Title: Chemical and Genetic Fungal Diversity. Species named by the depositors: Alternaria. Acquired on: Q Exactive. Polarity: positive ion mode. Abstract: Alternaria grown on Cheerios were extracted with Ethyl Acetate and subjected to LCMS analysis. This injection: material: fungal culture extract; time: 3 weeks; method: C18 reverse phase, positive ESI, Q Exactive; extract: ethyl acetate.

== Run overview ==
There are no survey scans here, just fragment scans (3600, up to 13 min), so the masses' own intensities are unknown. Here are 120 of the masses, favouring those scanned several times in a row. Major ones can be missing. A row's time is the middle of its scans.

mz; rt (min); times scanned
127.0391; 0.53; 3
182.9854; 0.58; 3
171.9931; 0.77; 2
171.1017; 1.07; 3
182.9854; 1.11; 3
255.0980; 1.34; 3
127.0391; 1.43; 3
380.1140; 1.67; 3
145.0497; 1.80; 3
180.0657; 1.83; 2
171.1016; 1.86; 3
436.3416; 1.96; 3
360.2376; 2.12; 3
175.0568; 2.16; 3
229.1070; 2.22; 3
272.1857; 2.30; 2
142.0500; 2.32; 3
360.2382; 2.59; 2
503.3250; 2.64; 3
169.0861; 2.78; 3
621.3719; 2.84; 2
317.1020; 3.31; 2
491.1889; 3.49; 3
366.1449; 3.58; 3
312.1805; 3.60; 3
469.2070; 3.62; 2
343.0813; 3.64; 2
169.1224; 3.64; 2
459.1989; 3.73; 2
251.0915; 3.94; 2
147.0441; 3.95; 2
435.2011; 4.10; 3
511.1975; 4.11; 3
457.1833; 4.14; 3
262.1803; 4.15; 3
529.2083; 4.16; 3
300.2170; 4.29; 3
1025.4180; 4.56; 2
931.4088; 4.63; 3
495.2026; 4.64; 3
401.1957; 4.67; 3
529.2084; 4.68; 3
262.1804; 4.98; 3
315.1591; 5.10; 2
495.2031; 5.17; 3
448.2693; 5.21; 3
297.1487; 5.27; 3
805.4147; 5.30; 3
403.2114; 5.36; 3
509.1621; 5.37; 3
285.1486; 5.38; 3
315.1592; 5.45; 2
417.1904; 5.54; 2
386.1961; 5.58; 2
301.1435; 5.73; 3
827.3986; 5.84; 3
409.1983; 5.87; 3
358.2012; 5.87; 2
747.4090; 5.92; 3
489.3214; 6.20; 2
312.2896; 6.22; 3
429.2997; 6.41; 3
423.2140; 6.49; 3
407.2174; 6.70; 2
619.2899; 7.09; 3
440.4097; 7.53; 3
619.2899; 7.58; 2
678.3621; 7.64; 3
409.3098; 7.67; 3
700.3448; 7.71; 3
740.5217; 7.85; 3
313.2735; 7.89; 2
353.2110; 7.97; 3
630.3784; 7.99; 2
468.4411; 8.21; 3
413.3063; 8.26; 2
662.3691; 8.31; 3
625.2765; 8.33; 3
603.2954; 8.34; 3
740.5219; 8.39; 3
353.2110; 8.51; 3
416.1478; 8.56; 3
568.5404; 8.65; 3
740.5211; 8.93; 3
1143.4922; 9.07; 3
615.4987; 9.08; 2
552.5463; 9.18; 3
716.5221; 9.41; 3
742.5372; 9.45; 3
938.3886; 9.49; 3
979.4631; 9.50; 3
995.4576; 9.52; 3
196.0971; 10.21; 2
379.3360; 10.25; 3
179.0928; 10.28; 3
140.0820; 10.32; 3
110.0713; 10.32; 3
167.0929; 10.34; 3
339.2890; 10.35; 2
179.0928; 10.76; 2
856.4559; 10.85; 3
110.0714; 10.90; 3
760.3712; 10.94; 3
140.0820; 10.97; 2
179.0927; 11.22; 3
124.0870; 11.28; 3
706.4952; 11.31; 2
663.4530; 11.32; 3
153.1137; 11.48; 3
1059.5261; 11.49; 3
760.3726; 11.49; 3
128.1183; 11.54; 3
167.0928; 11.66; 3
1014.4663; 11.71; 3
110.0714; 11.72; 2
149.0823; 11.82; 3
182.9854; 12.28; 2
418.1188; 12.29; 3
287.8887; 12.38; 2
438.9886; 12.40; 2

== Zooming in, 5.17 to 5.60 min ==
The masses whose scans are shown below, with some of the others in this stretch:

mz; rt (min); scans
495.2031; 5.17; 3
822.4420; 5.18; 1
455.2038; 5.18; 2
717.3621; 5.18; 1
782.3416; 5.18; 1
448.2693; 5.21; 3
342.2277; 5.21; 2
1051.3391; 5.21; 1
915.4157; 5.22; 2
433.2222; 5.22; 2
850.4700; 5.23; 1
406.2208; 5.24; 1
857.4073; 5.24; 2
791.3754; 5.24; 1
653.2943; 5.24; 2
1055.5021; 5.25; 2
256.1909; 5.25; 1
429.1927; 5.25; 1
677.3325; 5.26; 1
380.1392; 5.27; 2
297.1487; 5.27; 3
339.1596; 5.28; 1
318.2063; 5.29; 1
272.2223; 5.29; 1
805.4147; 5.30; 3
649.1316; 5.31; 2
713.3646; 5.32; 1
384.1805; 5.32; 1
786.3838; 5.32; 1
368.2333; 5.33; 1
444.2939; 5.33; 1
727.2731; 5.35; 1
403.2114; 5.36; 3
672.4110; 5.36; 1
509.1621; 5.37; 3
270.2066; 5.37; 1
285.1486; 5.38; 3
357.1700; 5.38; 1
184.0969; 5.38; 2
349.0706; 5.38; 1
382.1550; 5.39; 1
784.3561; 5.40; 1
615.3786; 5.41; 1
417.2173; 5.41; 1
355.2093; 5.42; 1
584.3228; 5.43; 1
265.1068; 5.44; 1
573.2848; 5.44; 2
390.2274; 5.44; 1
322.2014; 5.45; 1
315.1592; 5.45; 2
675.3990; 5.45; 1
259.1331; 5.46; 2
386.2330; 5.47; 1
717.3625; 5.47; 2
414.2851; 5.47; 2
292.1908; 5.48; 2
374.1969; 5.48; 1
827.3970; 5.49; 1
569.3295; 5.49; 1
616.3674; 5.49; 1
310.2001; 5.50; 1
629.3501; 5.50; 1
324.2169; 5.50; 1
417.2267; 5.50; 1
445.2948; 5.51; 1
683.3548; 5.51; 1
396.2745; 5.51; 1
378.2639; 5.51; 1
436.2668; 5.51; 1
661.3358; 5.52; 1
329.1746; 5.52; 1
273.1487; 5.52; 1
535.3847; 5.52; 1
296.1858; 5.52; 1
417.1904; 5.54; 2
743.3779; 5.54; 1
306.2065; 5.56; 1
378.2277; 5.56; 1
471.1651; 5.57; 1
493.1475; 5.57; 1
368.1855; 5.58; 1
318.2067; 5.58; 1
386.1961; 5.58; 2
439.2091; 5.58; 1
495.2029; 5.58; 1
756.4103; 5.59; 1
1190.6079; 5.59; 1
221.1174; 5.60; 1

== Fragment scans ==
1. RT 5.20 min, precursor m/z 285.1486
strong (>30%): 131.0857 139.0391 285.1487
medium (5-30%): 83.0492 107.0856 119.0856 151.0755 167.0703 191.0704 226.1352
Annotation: The ion is C18H21O3+.
Fragment ions: 83.0492 C5H7O+ | 107.0856 C8H11+ | 119.0856 C9H11+ | 131.0857 C10H11+ | 139.0391 C7H7O3+ | 151.0755 C9H11O2+ | 167.0703 C9H11O3+ | 191.0704 C11H11O3+ | 226.1352 C16H18O+• | 285.1487 precursor

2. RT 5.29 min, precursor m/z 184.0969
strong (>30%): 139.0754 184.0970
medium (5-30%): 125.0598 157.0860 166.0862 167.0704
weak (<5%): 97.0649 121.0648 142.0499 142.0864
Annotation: C9H14NO3+; most likely C9H13NO3 as [M+H]+. No structure assigned.
Fragment ions: 97.0649 C6H9O+ | 121.0648 C8H9O+ | 125.0598 C7H9O2+ | 139.0754 C8H11O2+ | 142.0499 C6H8NO3+ | 142.0864 C7H12NO2+ | 157.0860 C8H13O3+ | 166.0862 C9H12NO2+ | 167.0704 C9H11O3+ | 184.0970 precursor
Candidates for C9H13NO3 [M+H]+, with the chance of each: 3-Aipta, CC(=O)C1=C(O)C(C(C)C)NC1=O (0.15) | not listed (0.85)

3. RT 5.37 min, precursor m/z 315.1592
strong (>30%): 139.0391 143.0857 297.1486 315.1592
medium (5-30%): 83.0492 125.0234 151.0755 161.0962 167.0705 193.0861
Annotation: The ion is C19H23O4+.
Fragment ions: 83.0492 C5H7O+ | 125.0234 C6H5O3+ | 139.0391 C7H7O3+ | 143.0857 C11H11+ | 151.0755 C9H11O2+ | 161.0962 C11H13O+ | 167.0705 C9H11O3+ | 193.0861 C11H13O3+ | 297.1486 C19H21O3+ | 315.1592 precursor

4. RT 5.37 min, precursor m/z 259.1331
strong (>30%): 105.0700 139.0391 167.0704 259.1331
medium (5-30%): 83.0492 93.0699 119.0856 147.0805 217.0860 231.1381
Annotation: The ion is C16H19O3+.
Fragment ions: 83.0492 C5H7O+ | 93.0699 C7H9+ | 105.0700 C8H9+ | 119.0856 C9H11+ | 139.0391 C7H7O3+ | 147.0805 C10H11O+ | 167.0704 C9H11O3+ | 217.0860 C13H13O3+ | 231.1381 C15H19O2+ | 259.1331 precursor

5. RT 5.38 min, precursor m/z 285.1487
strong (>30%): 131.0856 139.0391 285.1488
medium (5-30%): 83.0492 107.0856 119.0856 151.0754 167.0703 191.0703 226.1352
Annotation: The ion is C18H21O3+.
Fragment ions: 83.0492 C5H7O+ | 107.0856 C8H11+ | 119.0856 C9H11+ | 131.0856 C10H11+ | 139.0391 C7H7O3+ | 151.0754 C9H11O2+ | 167.0703 C9H11O3+ | 191.0703 C11H11O3+ | 226.1352 C16H18O+• | 285.1488 precursor

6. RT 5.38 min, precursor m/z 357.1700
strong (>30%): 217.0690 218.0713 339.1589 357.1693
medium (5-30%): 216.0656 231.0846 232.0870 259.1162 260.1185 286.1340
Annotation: The ion is C21H25O5+. This scan alone may not settle the call.

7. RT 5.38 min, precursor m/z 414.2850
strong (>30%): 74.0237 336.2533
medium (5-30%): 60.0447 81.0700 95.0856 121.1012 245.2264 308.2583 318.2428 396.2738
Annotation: C22H40NO6+; most likely C22H39NO6 as [M+H]+. No structure assigned.
Fragment ions: 60.0447 C2H6NO+ | 74.0237 C2H4NO2+ | 81.0700 C6H9+ | 95.0856 C7H11+ | 121.1012 C9H13+ | 245.2264 C18H29+ | 308.2583 C19H34NO2+ | 318.2428 C20H32NO2+ | 336.2533 C20H34NO3+ | 396.2738 C22H38NO5+

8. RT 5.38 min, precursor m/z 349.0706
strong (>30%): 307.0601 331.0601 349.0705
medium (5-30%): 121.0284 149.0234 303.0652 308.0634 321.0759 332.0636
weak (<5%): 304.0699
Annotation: C20H13O6+; most likely C20H12O6 as [M+H]+. No structure assigned.
Fragment ions: 121.0284 C7H5O2+ | 149.0234 C8H5O3+ | 303.0652 C19H11O4+ | 307.0601 C18H11O5+ | 321.0759 C19H13O5+ | 331.0601 C20H11O5+ | 349.0705 precursor
Candidates for C20H12O6 [M+H]+, with the chance of each: Sphaerolone, O=C1C=C2OC3(O)CC(=O)c4c(O)cccc4C3=C2c2cccc(O)c21 (0.05) | 8-acetyl-1,6,11-trihydroxytetracene-5,12-dione, CC(=O)c1ccc2c(O)c3c(c(O)c2c1)C(=O)c1cccc(O)c1C3=O (0.03) | O=C1C2=C3C(=O)c4c(O)cccc4C3(O)CC2C(=O)c2c(O)cccc21 (0.03) | not listed (0.89)

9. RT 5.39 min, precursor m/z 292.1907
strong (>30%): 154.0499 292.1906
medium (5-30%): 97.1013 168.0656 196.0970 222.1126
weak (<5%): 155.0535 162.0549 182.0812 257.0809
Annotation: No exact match. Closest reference: 2-hydroxy-6,6a,8,10-tetramethyl-6,7,8,9,10,10a-hexahydroisochromeno[4,3-c]pyridin-1-one, CC1CC(C)C2c3c(ccn(O)c3=O)OC(C)C2(C)C1 ([M+H]+ 278.1751), shifted by +14.0157 (+CH2). 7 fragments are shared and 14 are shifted. Formula C17H25NO3, [M+H]+. Probably one more CH2 (methylated form or homolog); the site is not known.
Fragment ions: 154.0499 C7H8NO3+ | 162.0549 C9H8NO2+ | 168.0656 C8H10NO3+ | 182.0812 C9H12NO3+ | 196.0970 C10H14NO3+ | 222.1126 C12H16NO3+ | 292.1906 precursor

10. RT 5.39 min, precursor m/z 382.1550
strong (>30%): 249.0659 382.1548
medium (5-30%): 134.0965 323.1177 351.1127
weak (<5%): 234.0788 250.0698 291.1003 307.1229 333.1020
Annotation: Tentative: Benzomalvin-A (C24H19N3O2, [M+H]+), c1cccc2c1C(=O)N(C)C(Cc1ccccc1)c1nc3ccccc3c(=O)n1-2, or a close isomer. Belongs to Organoheterocyclic compounds / Pyrimidodiazepines.
Fragment ions: 134.0965 C9H12N+ | 234.0788 C15H10N2O+• | 249.0659 C15H9N2O2+ | 291.1003 C17H13N3O2+• | 307.1229 C22H15N2+ | 323.1177 C22H15N2O+ | 333.1020 C23H13N2O+ | 351.1127 C23H15N2O2+ | 382.1548 precursor

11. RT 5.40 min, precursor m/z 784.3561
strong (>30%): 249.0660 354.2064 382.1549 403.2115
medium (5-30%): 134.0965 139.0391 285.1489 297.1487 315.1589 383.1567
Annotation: Small ions: 139.0391 C7H7O3+, 134.0965 C9H12N+.

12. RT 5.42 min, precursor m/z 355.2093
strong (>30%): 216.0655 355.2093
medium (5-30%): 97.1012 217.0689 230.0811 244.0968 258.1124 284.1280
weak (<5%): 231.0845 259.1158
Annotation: Ion formula probably C22H28NO3+. The selected precursor is its M+1 isotope peak.

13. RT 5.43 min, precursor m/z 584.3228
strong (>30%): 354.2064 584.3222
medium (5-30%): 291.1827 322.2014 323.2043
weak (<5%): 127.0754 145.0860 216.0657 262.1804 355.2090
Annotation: Ranked ion formulas (unconfirmed): C28H51NNaO8S+ 0.15. Small ions: 145.0860 C7H13O3+, 127.0754 C7H11O2+.

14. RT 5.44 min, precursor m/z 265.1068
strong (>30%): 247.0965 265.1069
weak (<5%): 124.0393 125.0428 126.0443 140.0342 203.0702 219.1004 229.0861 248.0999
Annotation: The ion is C14H17O5+. This scan alone may not settle the call.
Fragment ions: 247.0965 C14H15O4+ | 265.1069 precursor

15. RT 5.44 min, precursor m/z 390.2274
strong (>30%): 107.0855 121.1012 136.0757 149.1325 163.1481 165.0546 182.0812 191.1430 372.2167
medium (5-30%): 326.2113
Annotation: The ion is C22H32NO5+. Class: Carboxylic acids and derivatives.
Fragment ions: 107.0855 C8H11+ | 121.1012 C9H13+ | 136.0757 C8H10NO+ | 149.1325 C11H17+ | 163.1481 C12H19+ | 165.0546 C9H9O3+ | 182.0812 C9H12NO3+ | 191.1430 C13H19O+ | 326.2113 C21H28NO2+ | 372.2167 C22H30NO4+

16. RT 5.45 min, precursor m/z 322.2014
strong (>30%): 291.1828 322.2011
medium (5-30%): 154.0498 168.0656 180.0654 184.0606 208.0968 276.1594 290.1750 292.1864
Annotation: C18H28NO4+; most likely C18H27NO4 as [M+H]+. No structure assigned.
Fragment ions: 154.0498 C7H8NO3+ | 168.0656 C8H10NO3+ | 180.0654 C9H10NO3+ | 184.0606 C8H10NO4+ | 208.0968 C11H14NO3+ | 276.1594 C16H22NO3+ | 290.1750 C17H24NO3+ | 291.1828 C17H25NO3+• | 322.2011 precursor

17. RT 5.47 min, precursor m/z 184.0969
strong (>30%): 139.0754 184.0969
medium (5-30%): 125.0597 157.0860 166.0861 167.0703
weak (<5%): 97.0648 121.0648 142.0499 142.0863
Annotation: C9H14NO3+; most likely C9H13NO3 as [M+H]+. No structure assigned.
Fragment ions: 97.0648 C6H9O+ | 121.0648 C8H9O+ | 125.0597 C7H9O2+ | 139.0754 C8H11O2+ | 142.0499 C6H8NO3+ | 142.0863 C7H12NO2+ | 157.0860 C8H13O3+ | 166.0861 C9H12NO2+ | 167.0703 C9H11O3+ | 184.0969 precursor
Candidates for C9H13NO3 [M+H]+, with the chance of each: 3-Aipta, CC(=O)C1=C(O)C(C(C)C)NC1=O (0.15) | not listed (0.85)

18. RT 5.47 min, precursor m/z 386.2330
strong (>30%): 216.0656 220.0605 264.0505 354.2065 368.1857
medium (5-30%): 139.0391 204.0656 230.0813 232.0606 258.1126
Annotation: C23H32NO4+; most likely C23H31NO4 as [M+H]+. No structure assigned.
Fragment ions: 139.0391 C7H7O3+ | 204.0656 C11H10NO3+ | 216.0656 C12H10NO3+ | 220.0605 C11H10NO4+ | 230.0813 C13H12NO3+ | 232.0606 C12H10NO4+ | 258.1126 C15H16NO3+ | 354.2065 C22H28NO3+

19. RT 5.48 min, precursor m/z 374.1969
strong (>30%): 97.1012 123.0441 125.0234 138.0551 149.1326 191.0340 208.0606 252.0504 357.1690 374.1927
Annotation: Small ions: 149.1326 C11H17+, 138.0551 C7H8NO2+, 125.0234 C6H5O3+, 123.0441 C7H7O2+, 97.1012 C7H13+.

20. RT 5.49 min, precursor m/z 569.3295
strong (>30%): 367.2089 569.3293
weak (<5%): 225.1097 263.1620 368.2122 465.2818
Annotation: C28H50NaO10+; most likely C28H50O10 as [M+Na]+. No structure assigned. Another ion of the same compound would help confirm this.
Fragment ions: 225.1097 C10H18NaO4+ | 367.2089 C18H32NaO6+ | 569.3293 precursor

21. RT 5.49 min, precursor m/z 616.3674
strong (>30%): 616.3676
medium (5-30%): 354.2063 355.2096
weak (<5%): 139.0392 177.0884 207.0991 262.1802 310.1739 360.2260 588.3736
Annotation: Ion formula probably C30H51N5NaO7+. This scan alone may not settle the call.
Fragment ions: 139.0392 C7H7O3+ | 177.0884 C9H14NaO2+ | 207.0991 C10H16NaO3+ | 262.1802 C16H24NO2+ | 310.1739 C13H25N3NaO4+ | 354.2063 C22H28NO3+ | 360.2260 C18H31N3NaO3+ | 588.3736 C29H51N5NaO6+ | 616.3676 precursor
Candidates for C30H51N5O7 [M+Na]+, with the chance of each: Destruxin B, CCC(C)C1N=C(O)C2CCCN2C(=O)C(CC(C)C)OC(=O)CCN=C(O)C(C)N(C)C(=O)C(C(C)C)N(C)C1=O (0.06) | Trichodestruxin C, CC(C)CC1OC(=O)CCNC(=O)C(C)N(C)C(=O)C(C(C)C)N(C)C(=O)C(C(C)C)NC(=O)C2C(C)CCN2C1=O (0.05) | not listed (0.89)

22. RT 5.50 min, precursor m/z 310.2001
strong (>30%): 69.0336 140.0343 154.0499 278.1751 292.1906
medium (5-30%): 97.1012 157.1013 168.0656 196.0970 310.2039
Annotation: The ion is C17H28NO4+.
Fragment ions: 69.0336 C4H5O+ | 97.1012 C7H13+ | 140.0343 C6H6NO3+ | 154.0499 C7H8NO3+ | 157.1013 C12H13+ | 168.0656 C8H10NO3+ | 196.0970 C10H14NO3+ | 278.1751 C16H24NO3+ | 292.1906 C17H26NO3+ | 310.2039 precursor

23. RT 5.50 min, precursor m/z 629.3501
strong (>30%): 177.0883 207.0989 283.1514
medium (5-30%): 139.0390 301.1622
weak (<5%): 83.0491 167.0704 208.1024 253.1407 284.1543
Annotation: Ranked ion formulas (unconfirmed): C30H54NaO12+ 0.33. Small ions: 139.0390 C7H7O3+.

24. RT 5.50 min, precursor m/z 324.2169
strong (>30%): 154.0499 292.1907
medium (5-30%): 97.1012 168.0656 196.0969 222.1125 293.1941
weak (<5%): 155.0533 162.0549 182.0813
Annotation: C18H30NO4+; most likely C18H29NO4 as [M+H]+. No structure assigned.
Fragment ions: 97.1012 C7H13+ | 154.0499 C7H8NO3+ | 168.0656 C8H10NO3+ | 196.0969 C10H14NO3+ | 222.1125 C12H16NO3+ | 292.1907 C17H26NO3+

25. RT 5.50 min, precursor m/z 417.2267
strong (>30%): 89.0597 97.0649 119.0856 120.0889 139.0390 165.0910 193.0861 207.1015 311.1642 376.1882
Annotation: Tentatively Citreoviridin D, COc1c(C)c(C=CC=CC=CC(C)=CC2(C)OC(C)C(C)(O)C2O)oc(=O)c1C or a related isomer (C24H32O6, [M+H]+). Class: Pyrans.
Fragment ions: 97.0649 C6H9O+ | 119.0856 C9H11+ | 139.0390 C7H7O3+ | 165.0910 C10H13O2+ | 193.0861 C11H13O3+ | 207.1015 C12H15O3+ | 311.1642 C20H23O3+ | 376.1882 C21H28O6+•
Candidates for C24H32O6 [M+H]+, with the chance of each: Citreoviridin D, COc1c(C)c(C=CC=CC=CC(C)=CC2(C)OC(C)C(C)(O)C2O)oc(=O)c1C (0.18) | Verrucosidin, COc1c(C)c(C2(C)OC2C(C)=CC(C)=CC2(C)OC(C)C3(C)OC23)oc(=O)c1C (0.06) | not listed (0.76)

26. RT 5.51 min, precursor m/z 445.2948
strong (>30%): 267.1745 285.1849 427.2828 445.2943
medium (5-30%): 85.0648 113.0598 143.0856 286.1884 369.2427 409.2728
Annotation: The ion is C27H41O5+. Class: Steroids and steroid derivatives.
Fragment ions: 85.0648 C5H9O+ | 113.0598 C6H9O2+ | 143.0856 C11H11+ | 267.1745 C19H23O+ | 285.1849 C19H25O2+ | 369.2427 C24H33O3+ | 409.2728 C27H37O3+ | 427.2828 C27H39O4+ | 445.2943 precursor

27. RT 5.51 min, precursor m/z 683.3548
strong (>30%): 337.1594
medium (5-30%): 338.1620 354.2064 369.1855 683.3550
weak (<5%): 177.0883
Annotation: Unknown.

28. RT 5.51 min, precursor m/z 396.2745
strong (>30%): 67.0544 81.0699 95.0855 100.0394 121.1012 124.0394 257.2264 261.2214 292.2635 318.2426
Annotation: Appears at about the same time as scan 7, and together they fit one molecule, C22H39NO6, as [M+H]+ there and [M+H-H2O]+ here. The ion is then C22H38NO5+.
Fragment ions: 67.0544 C5H7+ | 81.0699 C6H9+ | 95.0855 C7H11+ | 100.0394 C4H6NO2+ | 121.1012 C9H13+ | 124.0394 C6H6NO2+ | 257.2264 C19H29+ | 261.2214 C18H29O+ | 292.2635 C19H34NO+ | 318.2426 C20H32NO2+

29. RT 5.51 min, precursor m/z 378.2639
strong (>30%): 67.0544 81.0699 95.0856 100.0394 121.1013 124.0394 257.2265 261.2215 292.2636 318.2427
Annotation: The ion is C22H36NO4+.
Fragment ions: 67.0544 C5H7+ | 81.0699 C6H9+ | 95.0856 C7H11+ | 100.0394 C4H6NO2+ | 121.1013 C9H13+ | 124.0394 C6H6NO2+ | 257.2265 C19H29+ | 261.2215 C18H29O+ | 292.2636 C19H34NO+ | 318.2427 C20H32NO2+

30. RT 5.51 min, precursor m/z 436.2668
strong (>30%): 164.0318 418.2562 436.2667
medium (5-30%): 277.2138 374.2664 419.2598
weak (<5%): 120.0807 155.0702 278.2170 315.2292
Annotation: Appears at about the same time as scan 7, and together they fit one molecule, C22H39NO6, as [M+H]+ there and [M+Na]+ here. That would make the ion C22H39NNaO6+.
Fragment ions: 164.0318 C6H7NNaO3+ | 277.2138 C16H30NaO2+ | 374.2664 C21H37NNaO3+ | 418.2562 C22H37NNaO5+ | 436.2667 precursor
Candidates for C22H39NO6 [M+Na]+, with the chance of each: CCCCCCC(O)CCCCCCC=CC(O)C1OC(=O)C(NC(C)=O)C1O (0.50) | not listed (0.50)

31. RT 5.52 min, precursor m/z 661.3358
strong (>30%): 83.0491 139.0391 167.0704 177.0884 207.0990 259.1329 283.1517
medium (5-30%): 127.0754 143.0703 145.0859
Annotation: Ranked ion formulas (unconfirmed): C37H50NaO9+ 0.11. Small ions: 145.0859 C7H13O3+, 143.0703 C7H11O3+, 139.0391 C7H7O3+, 127.0754 C7H11O2+, 83.0491 C5H7O+.

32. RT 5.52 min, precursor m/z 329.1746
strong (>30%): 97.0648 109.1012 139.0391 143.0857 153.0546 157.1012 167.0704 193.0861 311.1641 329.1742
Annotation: The ion is C20H25O4+.
Fragment ions: 97.0648 C6H9O+ | 109.1012 C8H13+ | 139.0391 C7H7O3+ | 143.0857 C11H11+ | 153.0546 C8H9O3+ | 157.1012 C12H13+ | 167.0704 C9H11O3+ | 193.0861 C11H13O3+ | 311.1641 C20H23O3+ | 329.1742 precursor

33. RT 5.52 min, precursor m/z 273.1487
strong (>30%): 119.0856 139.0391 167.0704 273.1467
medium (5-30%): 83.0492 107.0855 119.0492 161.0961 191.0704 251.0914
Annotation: The ion is C17H21O3+. May be an in-source fragment.
Fragment ions: 83.0492 C5H7O+ | 107.0855 C8H11+ | 119.0492 C8H7O+ | 119.0856 C9H11+ | 139.0391 C7H7O3+ | 161.0961 C11H13O+ | 167.0704 C9H11O3+ | 191.0704 C11H11O3+ | 273.1467 precursor

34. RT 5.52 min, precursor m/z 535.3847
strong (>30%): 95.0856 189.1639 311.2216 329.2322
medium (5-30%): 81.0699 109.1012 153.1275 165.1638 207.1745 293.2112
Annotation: Ranked ion formulas (unconfirmed): C28H55O9+ 0.63. If right, neutral C28H54O9, [M+H]+. Assuming C28H55O9+: fragment formulas: 329.2322 C18H33O5+, 293.2112 C18H29O3+, 207.1745 C14H23O+, 189.1639 C14H21+, 165.1638 C12H21+, 153.1275 C10H17O+, 109.1012 C8H13+, 95.0856 C7H11+, 81.0699 C6H9+.

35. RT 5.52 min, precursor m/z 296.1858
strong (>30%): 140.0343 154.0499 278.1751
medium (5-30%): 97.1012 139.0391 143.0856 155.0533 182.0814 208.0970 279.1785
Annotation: The ion is C16H26NO4+.
Fragment ions: 97.1012 C7H13+ | 139.0391 C7H7O3+ | 140.0343 C6H6NO3+ | 143.0856 C11H11+ | 154.0499 C7H8NO3+ | 182.0814 C9H12NO3+ | 208.0970 C11H14NO3+ | 278.1751 C16H24NO3+

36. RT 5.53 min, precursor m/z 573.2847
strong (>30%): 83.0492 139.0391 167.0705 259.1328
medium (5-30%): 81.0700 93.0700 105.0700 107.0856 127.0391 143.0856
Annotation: Ion formula probably C30H46NaO7S+. This spectrum alone may not be enough to confirm it.
Fragment ions: 81.0700 C6H9+ | 83.0492 C5H7O+ | 93.0700 C7H9+ | 105.0700 C8H9+ | 107.0856 C8H11+ | 127.0391 C6H7O3+ | 139.0391 C7H7O3+ | 143.0856 C11H11+ | 167.0705 C9H11O3+ | 259.1328 C16H19O3+

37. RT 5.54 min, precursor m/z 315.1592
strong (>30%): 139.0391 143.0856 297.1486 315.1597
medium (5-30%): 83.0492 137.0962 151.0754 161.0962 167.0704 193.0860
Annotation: The ion is C19H23O4+.
Fragment ions: 83.0492 C5H7O+ | 137.0962 C9H13O+ | 139.0391 C7H7O3+ | 143.0856 C11H11+ | 151.0754 C9H11O2+ | 161.0962 C11H13O+ | 167.0704 C9H11O3+ | 193.0860 C11H13O3+ | 297.1486 C19H21O3+ | 315.1597 precursor

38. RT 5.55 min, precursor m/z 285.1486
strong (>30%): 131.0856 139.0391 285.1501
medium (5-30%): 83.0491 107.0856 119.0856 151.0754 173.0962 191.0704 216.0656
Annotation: The ion is C18H21O3+.
Fragment ions: 83.0491 C5H7O+ | 107.0856 C8H11+ | 119.0856 C9H11+ | 131.0856 C10H11+ | 139.0391 C7H7O3+ | 151.0754 C9H11O2+ | 173.0962 C12H13O+ | 191.0704 C11H11O3+ | 285.1501 precursor

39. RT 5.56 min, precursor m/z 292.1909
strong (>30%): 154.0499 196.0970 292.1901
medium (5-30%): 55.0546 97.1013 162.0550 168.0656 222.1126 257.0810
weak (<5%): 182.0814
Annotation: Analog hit: 2-hydroxy-6,6a,8,10-tetramethyl-6,7,8,9,10,10a-hexahydroisochromeno[4,3-c]pyridin-1-one | CC1CC(C)C2c3c(ccn(O)c3=O)OC(C)C2(C)C1 | [M+H]+ | delta +14.0157 | +CH2. 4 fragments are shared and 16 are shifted. That gives C17H25NO3 ([M+H]+). Reads as one more CH2 (methylated form or homolog). The link is tentative.
Fragment ions: 154.0499 C7H8NO3+ | 162.0550 C9H8NO2+ | 168.0656 C8H10NO3+ | 182.0814 C9H12NO3+ | 196.0970 C10H14NO3+ | 222.1126 C12H16NO3+ | 292.1901 precursor

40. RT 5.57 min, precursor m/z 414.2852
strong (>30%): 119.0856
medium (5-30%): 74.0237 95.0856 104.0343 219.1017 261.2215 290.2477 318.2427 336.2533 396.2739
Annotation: C22H40NO6+; most likely C22H39NO6 as [M+H]+. No structure assigned.
Fragment ions: 74.0237 C2H4NO2+ | 95.0856 C7H11+ | 104.0343 C3H6NO3+ | 119.0856 C9H11+ | 219.1017 C13H15O3+ | 261.2215 C18H29O+ | 290.2477 C19H32NO+ | 318.2427 C20H32NO2+ | 336.2533 C20H34NO3+ | 396.2739 C22H38NO5+

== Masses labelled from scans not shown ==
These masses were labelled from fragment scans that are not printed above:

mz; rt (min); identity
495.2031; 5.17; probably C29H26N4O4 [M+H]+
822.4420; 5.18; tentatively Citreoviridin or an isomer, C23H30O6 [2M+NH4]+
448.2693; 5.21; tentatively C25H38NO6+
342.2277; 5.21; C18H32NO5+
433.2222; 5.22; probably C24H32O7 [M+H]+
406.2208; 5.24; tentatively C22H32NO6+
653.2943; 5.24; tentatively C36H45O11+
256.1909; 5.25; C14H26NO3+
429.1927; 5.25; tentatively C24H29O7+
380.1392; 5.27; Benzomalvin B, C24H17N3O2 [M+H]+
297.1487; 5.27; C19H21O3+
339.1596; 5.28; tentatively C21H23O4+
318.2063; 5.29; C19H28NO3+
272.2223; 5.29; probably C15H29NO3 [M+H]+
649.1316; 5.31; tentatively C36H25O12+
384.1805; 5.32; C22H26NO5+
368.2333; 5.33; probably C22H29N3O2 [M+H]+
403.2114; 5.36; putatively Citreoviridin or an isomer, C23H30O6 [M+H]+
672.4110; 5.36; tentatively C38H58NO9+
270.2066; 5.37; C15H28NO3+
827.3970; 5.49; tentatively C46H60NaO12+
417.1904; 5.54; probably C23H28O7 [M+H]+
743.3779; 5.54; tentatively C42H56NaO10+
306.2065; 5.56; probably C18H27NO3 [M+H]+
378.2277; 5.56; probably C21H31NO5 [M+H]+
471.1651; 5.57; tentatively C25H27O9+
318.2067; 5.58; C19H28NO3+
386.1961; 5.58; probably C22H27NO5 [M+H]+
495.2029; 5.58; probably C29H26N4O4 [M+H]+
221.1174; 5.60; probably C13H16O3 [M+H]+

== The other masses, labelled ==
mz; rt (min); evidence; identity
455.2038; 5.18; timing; probably [M+Na]+ of the molecule that gives 433.2222 (C24H32O7)
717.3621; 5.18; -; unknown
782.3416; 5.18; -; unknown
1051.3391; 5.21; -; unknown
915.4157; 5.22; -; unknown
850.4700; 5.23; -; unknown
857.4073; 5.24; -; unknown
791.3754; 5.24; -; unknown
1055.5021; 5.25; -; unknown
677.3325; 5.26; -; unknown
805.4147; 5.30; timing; probably [2M+H]+ of the molecule that gives 403.2114 (putatively Citreoviridin or an isomer)
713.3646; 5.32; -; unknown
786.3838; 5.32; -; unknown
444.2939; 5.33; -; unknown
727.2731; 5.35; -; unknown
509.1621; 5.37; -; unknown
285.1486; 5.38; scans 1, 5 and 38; C18H21O3+
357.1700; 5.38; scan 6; probably C21H25O5+
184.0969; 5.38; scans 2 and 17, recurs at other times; probably C9H13NO3 [M+H]+ (perhaps background, or a peak's tail)
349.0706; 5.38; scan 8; probably C20H12O6 [M+H]+
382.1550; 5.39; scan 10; tentatively Benzomalvin-A or an isomer, C24H19N3O2 [M+H]+
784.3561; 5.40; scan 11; unknown
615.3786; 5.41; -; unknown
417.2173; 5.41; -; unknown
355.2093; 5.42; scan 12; perhaps an isotope peak of C22H28NO3+
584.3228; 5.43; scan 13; unknown
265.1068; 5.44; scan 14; probably C14H17O5+
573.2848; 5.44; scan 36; tentatively C30H46NaO7S+
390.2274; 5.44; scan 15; C22H32NO5+
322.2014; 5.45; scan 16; probably C18H27NO4 [M+H]+
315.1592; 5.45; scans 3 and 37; C19H23O4+
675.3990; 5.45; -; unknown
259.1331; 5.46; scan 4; C16H19O3+
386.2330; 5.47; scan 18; probably C23H31NO4 [M+H]+
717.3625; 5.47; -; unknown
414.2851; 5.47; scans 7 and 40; probably C22H39NO6 [M+H]+
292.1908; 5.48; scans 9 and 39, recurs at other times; probably C17H25NO3 [M+H]+ (perhaps background, or a peak's tail)
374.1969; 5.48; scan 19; unknown
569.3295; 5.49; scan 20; probably C28H50O10 [M+Na]+
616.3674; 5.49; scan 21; tentatively C30H51N5NaO7+
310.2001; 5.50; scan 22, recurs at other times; C17H28NO4+ (perhaps background, or a peak's tail)
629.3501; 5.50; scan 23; unknown
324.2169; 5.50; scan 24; probably C18H29NO4 [M+H]+
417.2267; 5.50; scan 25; tentatively Citreoviridin D or an isomer, C24H32O6 [M+H]+
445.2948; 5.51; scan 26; C27H41O5+
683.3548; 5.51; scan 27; unknown
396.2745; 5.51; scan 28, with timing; probably [M+H-H2O]+ of the molecule that gives 414.2851 (C22H39NO6)
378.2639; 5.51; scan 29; C22H36NO4+
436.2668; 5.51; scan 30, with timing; probably [M+Na]+ of the molecule that gives 414.2851 (C22H39NO6)
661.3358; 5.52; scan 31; unknown
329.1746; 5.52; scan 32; C20H25O4+
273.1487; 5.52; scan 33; C17H21O3+
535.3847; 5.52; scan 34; unknown
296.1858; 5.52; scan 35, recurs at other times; C16H26NO4+ (perhaps background, or a peak's tail)
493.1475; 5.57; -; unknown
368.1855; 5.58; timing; probably [M+H-H2O]+ of the molecule that gives 386.1961 (C22H27NO5)
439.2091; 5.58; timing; probably [M+Na]+ of the molecule that gives 417.2267 (tentatively Citreoviridin D or an isomer)
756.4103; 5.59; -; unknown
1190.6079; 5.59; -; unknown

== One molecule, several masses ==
- At 5.22 min, 2 masses probably come from one molecule, C24H32O7: 433.2222 [M+H]+ and 455.2038 [M+Na]+.
- At 5.36 min, 2 masses probably come from one molecule, putatively Citreoviridin or an isomer (C23H30O6): 403.2114 [M+H]+ and 805.4147 [2M+H]+.
- At 5.47 min, 3 masses probably come from one molecule, C22H39NO6: 414.2851 [M+H]+, 436.2668 [M+Na]+ and 396.2745 [M+H-H2O]+.
- At 5.50 min, 2 masses probably come from one molecule, tentatively Citreoviridin D or an isomer (C24H32O6): 417.2267 [M+H]+ and 439.2091 [M+Na]+.
- At 5.58 min, 2 masses probably come from one molecule, C22H27NO5: 386.1961 [M+H]+ and 368.1855 [M+H-H2O]+.